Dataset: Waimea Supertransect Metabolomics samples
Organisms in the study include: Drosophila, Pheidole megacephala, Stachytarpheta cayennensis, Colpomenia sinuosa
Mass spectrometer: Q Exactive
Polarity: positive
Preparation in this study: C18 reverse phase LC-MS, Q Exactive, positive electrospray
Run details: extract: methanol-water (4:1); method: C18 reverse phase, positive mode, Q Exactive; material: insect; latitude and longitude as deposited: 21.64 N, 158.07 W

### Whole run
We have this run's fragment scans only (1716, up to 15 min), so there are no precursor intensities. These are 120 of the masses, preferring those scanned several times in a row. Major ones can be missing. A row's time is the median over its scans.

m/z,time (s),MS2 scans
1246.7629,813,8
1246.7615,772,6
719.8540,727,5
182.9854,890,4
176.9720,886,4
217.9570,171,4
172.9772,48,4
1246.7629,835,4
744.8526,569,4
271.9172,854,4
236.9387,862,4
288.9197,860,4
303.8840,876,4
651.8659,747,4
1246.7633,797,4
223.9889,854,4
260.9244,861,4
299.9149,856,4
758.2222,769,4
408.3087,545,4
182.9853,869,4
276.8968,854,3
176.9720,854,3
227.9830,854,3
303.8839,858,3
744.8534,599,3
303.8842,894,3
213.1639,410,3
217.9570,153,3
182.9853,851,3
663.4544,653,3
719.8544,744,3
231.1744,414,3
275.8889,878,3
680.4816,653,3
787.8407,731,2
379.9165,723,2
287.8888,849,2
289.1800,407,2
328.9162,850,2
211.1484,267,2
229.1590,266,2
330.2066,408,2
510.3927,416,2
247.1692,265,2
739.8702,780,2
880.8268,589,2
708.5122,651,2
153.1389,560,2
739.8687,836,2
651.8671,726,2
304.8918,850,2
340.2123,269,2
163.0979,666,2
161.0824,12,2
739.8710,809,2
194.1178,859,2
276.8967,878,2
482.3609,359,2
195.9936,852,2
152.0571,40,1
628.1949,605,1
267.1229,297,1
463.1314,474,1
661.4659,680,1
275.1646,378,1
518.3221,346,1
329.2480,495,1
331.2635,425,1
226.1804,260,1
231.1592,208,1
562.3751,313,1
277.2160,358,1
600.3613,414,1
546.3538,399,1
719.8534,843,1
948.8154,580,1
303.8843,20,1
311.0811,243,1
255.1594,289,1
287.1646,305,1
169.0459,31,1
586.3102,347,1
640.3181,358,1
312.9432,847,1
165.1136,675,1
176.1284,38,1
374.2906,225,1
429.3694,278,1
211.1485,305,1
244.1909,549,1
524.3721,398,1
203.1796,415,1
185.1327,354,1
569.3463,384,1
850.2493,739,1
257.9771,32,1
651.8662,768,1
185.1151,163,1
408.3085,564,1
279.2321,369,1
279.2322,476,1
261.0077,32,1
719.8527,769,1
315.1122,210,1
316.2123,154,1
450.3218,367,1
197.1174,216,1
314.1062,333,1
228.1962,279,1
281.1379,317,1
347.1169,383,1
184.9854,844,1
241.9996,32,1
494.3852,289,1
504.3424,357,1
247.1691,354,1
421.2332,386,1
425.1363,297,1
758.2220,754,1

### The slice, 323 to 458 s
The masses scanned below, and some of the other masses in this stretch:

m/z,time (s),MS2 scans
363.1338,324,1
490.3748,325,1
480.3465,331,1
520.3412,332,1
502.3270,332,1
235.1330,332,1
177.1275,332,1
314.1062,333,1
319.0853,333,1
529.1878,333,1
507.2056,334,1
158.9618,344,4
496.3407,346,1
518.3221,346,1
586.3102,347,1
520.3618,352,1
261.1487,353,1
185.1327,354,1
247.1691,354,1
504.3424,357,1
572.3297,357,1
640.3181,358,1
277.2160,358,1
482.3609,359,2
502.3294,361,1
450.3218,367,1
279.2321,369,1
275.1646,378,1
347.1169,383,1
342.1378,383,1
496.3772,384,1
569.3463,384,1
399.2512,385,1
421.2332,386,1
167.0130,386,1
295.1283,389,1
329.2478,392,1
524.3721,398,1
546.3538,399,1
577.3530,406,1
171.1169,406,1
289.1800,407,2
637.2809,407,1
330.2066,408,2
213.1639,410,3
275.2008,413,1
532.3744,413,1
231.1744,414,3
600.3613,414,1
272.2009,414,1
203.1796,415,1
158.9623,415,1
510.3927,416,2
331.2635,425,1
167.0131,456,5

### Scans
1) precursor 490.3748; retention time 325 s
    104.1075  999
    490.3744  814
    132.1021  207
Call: Likely LDGCC 16:0, CCCCCCCCCCCCCCCC(=O)OCC(O)COC(OCC[N+](C)(C)C)C(=O)[O-] or a close isomer (C26H51NO7, [M+H]+).
Assigned peaks: m/z 104.1075 C5H14NO+ | m/z 132.1021 C6H14NO2+ | m/z 490.3744 C26H52NO7+ precursor

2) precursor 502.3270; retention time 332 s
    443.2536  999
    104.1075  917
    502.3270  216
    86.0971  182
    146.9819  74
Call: Ion C24H50NNaO6P+, likely [M+Na]+ of C24H50NO6P; structure open.
Assigned peaks: m/z 86.0971 C5H12N+ | m/z 104.1075 C5H14NO+ | m/z 146.9819 C2H5NaO4P+ | m/z 443.2536 C21H41NaO6P+ (C3H9N lost) | m/z 502.3270 C24H50NNaO6P+ precursor

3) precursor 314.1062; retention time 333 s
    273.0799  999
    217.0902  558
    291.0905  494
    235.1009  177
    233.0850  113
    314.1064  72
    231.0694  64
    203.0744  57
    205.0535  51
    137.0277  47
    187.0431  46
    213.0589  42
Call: Reads as metal adduct ion.

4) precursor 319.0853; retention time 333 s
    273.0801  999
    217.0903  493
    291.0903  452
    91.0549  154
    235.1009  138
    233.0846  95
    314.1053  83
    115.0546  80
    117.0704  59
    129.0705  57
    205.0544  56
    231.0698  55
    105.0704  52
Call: Neutral losses: CO to 291.0903, CH2O2 to 273.0801. Candidate ion formulas, none certain: C13H19O7S+ 0.82; C15H16N2O4P+ 0.10; C16H16ClN2O3+ 0.08. If right, neutral C13H18O7S, [M+H]+. Under C13H19O7S+: assigned product ions: 291.0903 C12H19O6S+, 273.0801 C12H17O5S+, 235.1009 C10H19O4S+, 233.0846 C10H17O4S+, 231.0698 C10H15O4S+, 217.0903 C10H17O3S+, 205.0544 C8H13O4S+, 129.0705 C10H9+, 117.0704 C9H9+, 115.0546 C9H7+, 105.0704 C8H9+, 91.0549 C7H7+.

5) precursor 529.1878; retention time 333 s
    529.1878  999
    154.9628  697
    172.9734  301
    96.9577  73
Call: Best ion formula, uncertain: C31H29O8+. A better scan would help confirm this.

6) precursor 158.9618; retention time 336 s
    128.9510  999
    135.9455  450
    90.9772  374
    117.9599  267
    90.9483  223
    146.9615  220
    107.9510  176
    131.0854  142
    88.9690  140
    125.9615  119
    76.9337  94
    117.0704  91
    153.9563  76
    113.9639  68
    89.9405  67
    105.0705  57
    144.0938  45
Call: Reads as salt cluster ion.

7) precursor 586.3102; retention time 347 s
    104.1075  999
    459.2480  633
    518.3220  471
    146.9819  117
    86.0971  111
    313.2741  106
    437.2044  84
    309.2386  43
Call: Not annotated.

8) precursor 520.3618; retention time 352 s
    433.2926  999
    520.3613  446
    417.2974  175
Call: Best ion formula, uncertain: C28H51NNaO6+. A better scan would help confirm this.
Assigned peaks: m/z 433.2926 C24H42NaO5+ (C4H9NO lost) | m/z 520.3613 C28H51NNaO6+ precursor

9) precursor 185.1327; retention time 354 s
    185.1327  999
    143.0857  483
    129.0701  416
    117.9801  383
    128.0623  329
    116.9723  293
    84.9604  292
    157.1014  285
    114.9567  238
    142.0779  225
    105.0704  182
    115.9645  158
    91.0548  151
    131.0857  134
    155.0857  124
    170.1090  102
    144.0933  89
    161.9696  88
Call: Best ion formula, uncertain: C14H17+. A better scan would help confirm this.
Assigned peaks: m/z 91.0548 C7H7+ (C7H10 lost) | m/z 105.0704 C8H9+ (C6H8 lost) | m/z 128.0623 C10H8+• | m/z 129.0701 C10H9+ (C4H8 lost) | m/z 131.0857 C10H11+ (C4H6 lost) | m/z 142.0779 C11H10+• | m/z 143.0857 C11H11+ (C3H6 lost) | m/z 144.0933 C11H12+• | m/z 155.0857 C12H11+ (C2H6 lost) | m/z 157.1014 C12H13+ (C2H4 lost) | m/z 170.1090 C13H14+• | m/z 185.1327 C14H17+ precursor

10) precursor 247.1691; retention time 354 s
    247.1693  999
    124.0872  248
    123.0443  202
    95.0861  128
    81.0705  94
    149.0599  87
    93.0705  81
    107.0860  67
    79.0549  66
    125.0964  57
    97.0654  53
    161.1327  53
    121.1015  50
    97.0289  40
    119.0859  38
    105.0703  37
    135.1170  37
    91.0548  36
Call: The ion is C16H23O2+. A better scan would help confirm this.
Assigned peaks: m/z 79.0549 C6H7+ (C10H16O2 lost) | m/z 81.0705 C6H9+ (C10H14O2 lost) | m/z 91.0548 C7H7+ (C9H16O2 lost) | m/z 93.0705 C7H9+ (C9H14O2 lost) | m/z 95.0861 C7H11+ (C9H12O2 lost) | m/z 97.0289 C5H5O2+ (C11H18 lost) | m/z 97.0654 C6H9O+ (C10H14O lost) | m/z 105.0703 C8H9+ (C8H14O2 lost) | m/z 107.0860 C8H11+ (C8H12O2 lost) | m/z 119.0859 C9H11+ (C7H12O2 lost) | m/z 121.1015 C9H13+ (C7H10O2 lost) | m/z 123.0443 C7H7O2+ (C9H16 lost) | m/z 125.0964 C8H13O+ (C8H10O lost) | m/z 135.1170 C10H15+ (C6H8O2 lost) | m/z 149.0599 C9H9O2+ (C7H14 lost) | m/z 161.1327 C12H17+ (C4H6O2 lost) | m/z 247.1693 C16H23O2+ precursor

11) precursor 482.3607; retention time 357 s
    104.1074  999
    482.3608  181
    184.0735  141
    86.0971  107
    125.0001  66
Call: Probably LPC O-16:0, C24H52NO6P, as [M+H]+.
Assigned peaks: m/z 86.0971 C5H12N+ | m/z 104.1074 C5H14NO+ | m/z 125.0001 C2H6O4P+ | m/z 184.0735 C5H15NO4P+ | m/z 482.3608 C24H53NO6P+ precursor

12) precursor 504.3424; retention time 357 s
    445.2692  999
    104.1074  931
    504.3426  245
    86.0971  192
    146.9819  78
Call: Comes out with scan 11, and the two masses fit one molecule, C24H52NO6P, as [M+H]+ there and [M+Na]+ here. A weak lead: LPC O-16:0, C24H52NO6P, [M+Na]+.
Assigned peaks: m/z 86.0971 C5H12N+ | m/z 104.1074 C5H14NO+ | m/z 146.9819 C2H5NaO4P+ | m/z 445.2692 C21H43NaO6P+ (C3H9N lost) | m/z 504.3426 C24H52NNaO6P+ precursor

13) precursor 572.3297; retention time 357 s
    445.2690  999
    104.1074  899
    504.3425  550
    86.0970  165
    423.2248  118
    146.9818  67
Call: No confident match or formula.

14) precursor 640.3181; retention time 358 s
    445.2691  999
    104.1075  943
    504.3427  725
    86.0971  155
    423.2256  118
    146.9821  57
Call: No annotation.

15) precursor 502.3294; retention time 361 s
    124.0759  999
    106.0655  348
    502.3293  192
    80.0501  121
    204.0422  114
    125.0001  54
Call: Likely CCCCCCCCCCCCCCCCOCC(O)COP(=O)(O)OCC[n+]1ccccc1 or a close isomer (C26H49NO6P, [M]+).
Assigned peaks: m/z 80.0501 C5H6N+ | m/z 106.0655 C7H8N+ | m/z 124.0759 C7H10NO+ | m/z 125.0001 C2H6O4P+ | m/z 204.0422 C7H11NO4P+ | m/z 502.3293 C26H49NO6P+ precursor

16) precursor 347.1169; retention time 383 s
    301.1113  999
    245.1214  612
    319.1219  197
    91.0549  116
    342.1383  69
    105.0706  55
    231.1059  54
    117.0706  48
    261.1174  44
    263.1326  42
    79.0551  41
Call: Neutral losses: CO to 319.1219, CH2O2 to 301.1113. Candidate ion formulas, none certain: C15H23O7S+ 0.62. If right, neutral C15H22O7S, [M+H]+. Under C15H23O7S+: fragment formulas: 319.1219 C14H23O6S+, 301.1113 C14H21O5S+, 263.1326 C12H23O4S+, 261.1174 C12H21O4S+, 245.1214 C12H21O3S+, 231.1059 C11H19O3S+, 117.0706 C9H9+, 105.0706 C8H9+, 91.0549 C7H7+, 79.0551 C6H7+.

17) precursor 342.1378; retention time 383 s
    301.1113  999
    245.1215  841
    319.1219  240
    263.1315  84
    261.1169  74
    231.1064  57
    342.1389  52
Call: Reads as metal adduct ion.

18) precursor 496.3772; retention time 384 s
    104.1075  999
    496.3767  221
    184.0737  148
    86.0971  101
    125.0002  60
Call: Probably LPC O-17:0, C25H54NO6P, as [M+H]+.
Assigned peaks: m/z 86.0971 C5H12N+ | m/z 104.1075 C5H14NO+ | m/z 125.0002 C2H6O4P+ | m/z 184.0737 C5H15NO4P+ | m/z 496.3767 C25H55NO6P+ precursor

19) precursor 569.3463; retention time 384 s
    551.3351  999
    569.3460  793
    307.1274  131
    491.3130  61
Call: Best ion formula, uncertain: C32H50NaO7+.
Assigned peaks: m/z 551.3351 C32H48NaO6+ (H2O lost) | m/z 569.3460 C32H50NaO7+ precursor

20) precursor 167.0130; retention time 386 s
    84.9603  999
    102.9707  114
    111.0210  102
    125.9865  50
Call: Reads as inorganic or metal-containing ion.

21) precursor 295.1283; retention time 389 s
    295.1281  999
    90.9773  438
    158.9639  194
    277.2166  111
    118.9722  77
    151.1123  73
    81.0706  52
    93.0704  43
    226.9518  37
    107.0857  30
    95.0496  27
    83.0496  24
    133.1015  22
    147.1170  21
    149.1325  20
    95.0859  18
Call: No annotation.

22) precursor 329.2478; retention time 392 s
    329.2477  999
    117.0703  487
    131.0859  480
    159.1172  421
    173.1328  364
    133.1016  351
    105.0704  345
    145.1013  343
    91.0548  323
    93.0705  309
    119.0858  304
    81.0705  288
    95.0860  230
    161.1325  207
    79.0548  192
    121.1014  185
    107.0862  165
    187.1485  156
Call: Probably FA 22:5;O, C22H34O3, as [M+H-H2O]+.
Assigned peaks: m/z 79.0548 C6H7+ | m/z 81.0705 C6H9+ | m/z 91.0548 C7H7+ | m/z 93.0705 C7H9+ | m/z 95.0860 C7H11+ | m/z 105.0704 C8H9+ | m/z 107.0862 C8H11+ | m/z 117.0703 C9H9+ | m/z 119.0858 C9H11+ | m/z 121.1014 C9H13+ | m/z 131.0859 C10H11+ (C12H22O2 lost) | m/z 133.1016 C10H13+ (C12H20O2 lost) | m/z 145.1013 C11H13+ (C11H20O2 lost) | m/z 159.1172 C12H15+ (C10H18O2 lost) | m/z 161.1325 C12H17+ (C10H16O2 lost) | m/z 173.1328 C13H17+ (C9H16O2 lost) | m/z 187.1485 C14H19+ (C8H14O2 lost) | m/z 329.2477 C22H33O2+ precursor

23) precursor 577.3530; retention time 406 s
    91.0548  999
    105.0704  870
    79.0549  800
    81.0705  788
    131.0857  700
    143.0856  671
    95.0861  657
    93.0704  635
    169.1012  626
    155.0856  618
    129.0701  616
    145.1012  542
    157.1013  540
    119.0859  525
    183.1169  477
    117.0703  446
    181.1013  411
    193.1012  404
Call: Candidate ion formulas, none certain: C36H49O6+ 0.89. Under C36H49O6+: fragments: 193.1012 C15H13+, 183.1169 C14H15+, 181.1013 C14H13+, 169.1012 C13H13+, 157.1013 C12H13+, 155.0856 C12H11+, 145.1012 C11H13+, 143.0856 C11H11+, 131.0857 C10H11+, 129.0701 C10H9+, 119.0859 C9H11+, 117.0703 C9H9+, 105.0704 C8H9+, 95.0861 C7H11+, 93.0704 C7H9+, 91.0548 C7H7+, 81.0705 C6H9+, 79.0549 C6H7+.

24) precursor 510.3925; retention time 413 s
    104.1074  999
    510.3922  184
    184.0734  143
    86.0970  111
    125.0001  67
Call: Probably LPC O-18:0, C26H56NO6P, as [M+H]+.
Assigned peaks: m/z 86.0970 C5H12N+ | m/z 104.1074 C5H14NO+ | m/z 125.0001 C2H6O4P+ | m/z 184.0734 C5H15NO4P+ | m/z 510.3922 C26H57NO6P+ precursor

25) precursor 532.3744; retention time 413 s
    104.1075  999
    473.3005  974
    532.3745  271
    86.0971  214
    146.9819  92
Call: Comes out with scan 24, and together they fit one molecule, C26H56NO6P, as [M+H]+ there and [M+Na]+ here. Probably LPC O-18:0, C26H56NO6P, as [M+Na]+.
Assigned peaks: m/z 86.0971 C5H12N+ | m/z 104.1075 C5H14NO+ | m/z 146.9819 C2H5NaO4P+ | m/z 473.3005 C23H47NaO6P+ (C3H9N lost) | m/z 532.3745 C26H56NNaO6P+ precursor

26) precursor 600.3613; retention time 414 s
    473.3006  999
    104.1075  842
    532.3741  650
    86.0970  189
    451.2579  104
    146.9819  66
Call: Unknown.

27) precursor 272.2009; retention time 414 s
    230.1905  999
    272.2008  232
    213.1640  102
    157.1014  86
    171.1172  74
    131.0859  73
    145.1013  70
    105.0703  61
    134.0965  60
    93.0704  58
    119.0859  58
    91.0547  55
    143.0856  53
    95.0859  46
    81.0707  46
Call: Best ion formula, uncertain: C18H26NO+.
Assigned peaks: m/z 81.0707 C6H9+ (C12H17NO lost) | m/z 91.0547 C7H7+ (C11H19NO lost) | m/z 93.0704 C7H9+ (C11H17NO lost) | m/z 95.0859 C7H11+ (C11H15NO lost) | m/z 105.0703 C8H9+ (C10H17NO lost) | m/z 119.0859 C9H11+ (C9H15NO lost) | m/z 131.0859 C10H11+ (C8H15NO lost) | m/z 134.0965 C9H12N+ (C9H14O lost) | m/z 143.0856 C11H11+ (C7H15NO lost) | m/z 145.1013 C11H13+ (C7H13NO lost) | m/z 157.1014 C12H13+ (C6H13NO lost) | m/z 171.1172 C13H15+ (C5H11NO lost) | m/z 213.1640 C16H21+ (C2H5NO lost) | m/z 230.1905 C16H24N+ (C2H2O lost) | m/z 272.2008 C18H26NO+ precursor

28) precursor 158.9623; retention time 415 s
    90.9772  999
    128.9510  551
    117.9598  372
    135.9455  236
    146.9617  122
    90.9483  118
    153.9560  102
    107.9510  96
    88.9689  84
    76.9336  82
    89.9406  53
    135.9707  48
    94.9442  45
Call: Reads as salt cluster ion.

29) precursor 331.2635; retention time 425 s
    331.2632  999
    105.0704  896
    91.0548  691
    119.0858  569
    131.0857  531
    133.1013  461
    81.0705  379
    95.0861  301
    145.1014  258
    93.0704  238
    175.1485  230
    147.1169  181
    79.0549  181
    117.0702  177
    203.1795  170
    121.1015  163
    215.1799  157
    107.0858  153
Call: Ion C22H35O2+, likely [M+H]+ of C22H34O2; structure open. Class: Fatty Acyls.
Assigned peaks: m/z 79.0549 C6H7+ | m/z 81.0705 C6H9+ | m/z 91.0548 C7H7+ | m/z 93.0704 C7H9+ | m/z 95.0861 C7H11+ | m/z 105.0704 C8H9+ | m/z 107.0858 C8H11+ | m/z 117.0702 C9H9+ | m/z 119.0858 C9H11+ | m/z 121.1015 C9H13+ | m/z 131.0857 C10H11+ | m/z 133.1013 C10H13+ (C12H22O2 lost) | m/z 145.1014 C11H13+ (C11H22O2 lost) | m/z 147.1169 C11H15+ (C11H20O2 lost) | m/z 175.1485 C13H19+ (C9H16O2 lost) | m/z 203.1795 C15H23+ (C7H12O2 lost) | m/z 215.1799 C16H23+ (C6H12O2 lost) | m/z 331.2632 C22H35O2+ precursor

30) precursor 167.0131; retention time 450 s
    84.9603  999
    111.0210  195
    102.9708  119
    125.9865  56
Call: Reads as inorganic or metal-containing ion.

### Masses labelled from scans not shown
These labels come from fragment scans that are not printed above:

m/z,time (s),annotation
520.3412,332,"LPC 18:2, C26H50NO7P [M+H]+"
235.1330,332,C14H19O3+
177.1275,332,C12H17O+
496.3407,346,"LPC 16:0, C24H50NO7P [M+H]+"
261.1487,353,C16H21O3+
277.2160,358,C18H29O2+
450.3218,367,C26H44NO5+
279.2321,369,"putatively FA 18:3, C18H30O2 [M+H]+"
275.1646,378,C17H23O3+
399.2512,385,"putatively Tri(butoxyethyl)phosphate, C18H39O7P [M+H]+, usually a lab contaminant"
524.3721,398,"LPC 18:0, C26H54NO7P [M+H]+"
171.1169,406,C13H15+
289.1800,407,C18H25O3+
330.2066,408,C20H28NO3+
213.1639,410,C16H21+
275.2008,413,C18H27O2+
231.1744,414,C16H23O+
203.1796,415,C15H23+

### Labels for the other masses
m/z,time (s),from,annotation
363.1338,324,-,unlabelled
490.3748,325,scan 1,"likely LDGCC 16:0 or an isomer, C26H51NO7 [M+H]+"
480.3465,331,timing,probably [M+H]+ of the molecule that gives 502.3270 (C24H50NO6P)
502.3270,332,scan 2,probably C24H50NO6P [M+Na]+
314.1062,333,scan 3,probably a metal adduct ion
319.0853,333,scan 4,unlabelled
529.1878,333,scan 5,tentatively C31H29O8+
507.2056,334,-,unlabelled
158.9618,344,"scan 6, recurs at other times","probably a salt cluster ion (perhaps background, or a peak's tail)"
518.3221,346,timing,probably [M+Na]+ of the molecule that gives 496.3407 (LPC 16:0)
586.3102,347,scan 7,unlabelled
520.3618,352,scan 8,tentatively C28H51NNaO6+
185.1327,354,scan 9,tentatively C14H17+
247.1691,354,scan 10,probably C16H23O2+
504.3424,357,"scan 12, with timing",probably [M+Na]+ of the molecule that gives 482.3609 (likely LPC O-16:0)
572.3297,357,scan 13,unlabelled
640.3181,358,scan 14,unlabelled
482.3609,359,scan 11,"likely LPC O-16:0, C24H52NO6P [M+H]+"
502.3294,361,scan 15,"likely CCCCCCCCCCCCCCCCOCC(O)COP(=O)(O)OCC[n+]1ccccc1 or an isomer, C26H49NO6P [M]+"
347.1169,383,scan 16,unlabelled
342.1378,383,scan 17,probably a metal adduct ion
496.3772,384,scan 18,"likely LPC O-17:0, C25H54NO6P [M+H]+"
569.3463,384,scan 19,tentatively C32H50NaO7+
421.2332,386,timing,"probably [M+Na]+ of the molecule that gives 399.2512 (putatively Tri(butoxyethyl)phosphate), usually a lab contaminant"
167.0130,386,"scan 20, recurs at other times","probably an inorganic or metal-containing ion (perhaps background, or a peak's tail)"
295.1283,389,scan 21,unlabelled
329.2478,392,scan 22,"likely FA 22:5;O, C22H34O3 [M+H-H2O]+"
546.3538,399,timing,probably [M+Na]+ of the molecule that gives 524.3721 (LPC 18:0)
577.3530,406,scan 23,unlabelled
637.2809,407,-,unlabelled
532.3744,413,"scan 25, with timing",probably [M+Na]+ of the molecule that gives 510.3927 (likely LPC O-18:0)
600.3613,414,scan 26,unlabelled
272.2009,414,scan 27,tentatively C18H26NO+
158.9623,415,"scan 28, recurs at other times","probably a salt cluster ion (perhaps background, or a peak's tail)"
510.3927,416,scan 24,"likely LPC O-18:0, C26H56NO6P [M+H]+"
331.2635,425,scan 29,probably C22H34O2 [M+H]+
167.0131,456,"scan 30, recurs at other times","probably an inorganic or metal-containing ion (perhaps background, or a peak's tail)"

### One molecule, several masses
- At 332 s, 2 masses probably come from one molecule, C24H50NO6P: 502.3270 [M+Na]+ and 480.3465 [M+H]+.
- At 346 s, 2 masses probably come from one molecule, LPC 16:0 (C24H50NO7P): 496.3407 [M+H]+ and 518.3221 [M+Na]+.
- At 359 s, 2 masses probably come from one molecule, likely LPC O-16:0 (C24H52NO6P): 482.3609 [M+H]+ and 504.3424 [M+Na]+.
- At 385 s, 2 masses probably come from one molecule, putatively Tri(butoxyethyl)phosphate (C18H39O7P), usually a lab contaminant: 399.2512 [M+H]+ and 421.2332 [M+Na]+.
- At 398 s, 2 masses probably come from one molecule, LPC 18:0 (C26H54NO7P): 524.3721 [M+H]+ and 546.3538 [M+Na]+.
- At 416 s, 2 masses probably come from one molecule, likely LPC O-18:0 (C26H56NO6P): 510.3927 [M+H]+ and 532.3744 [M+Na]+.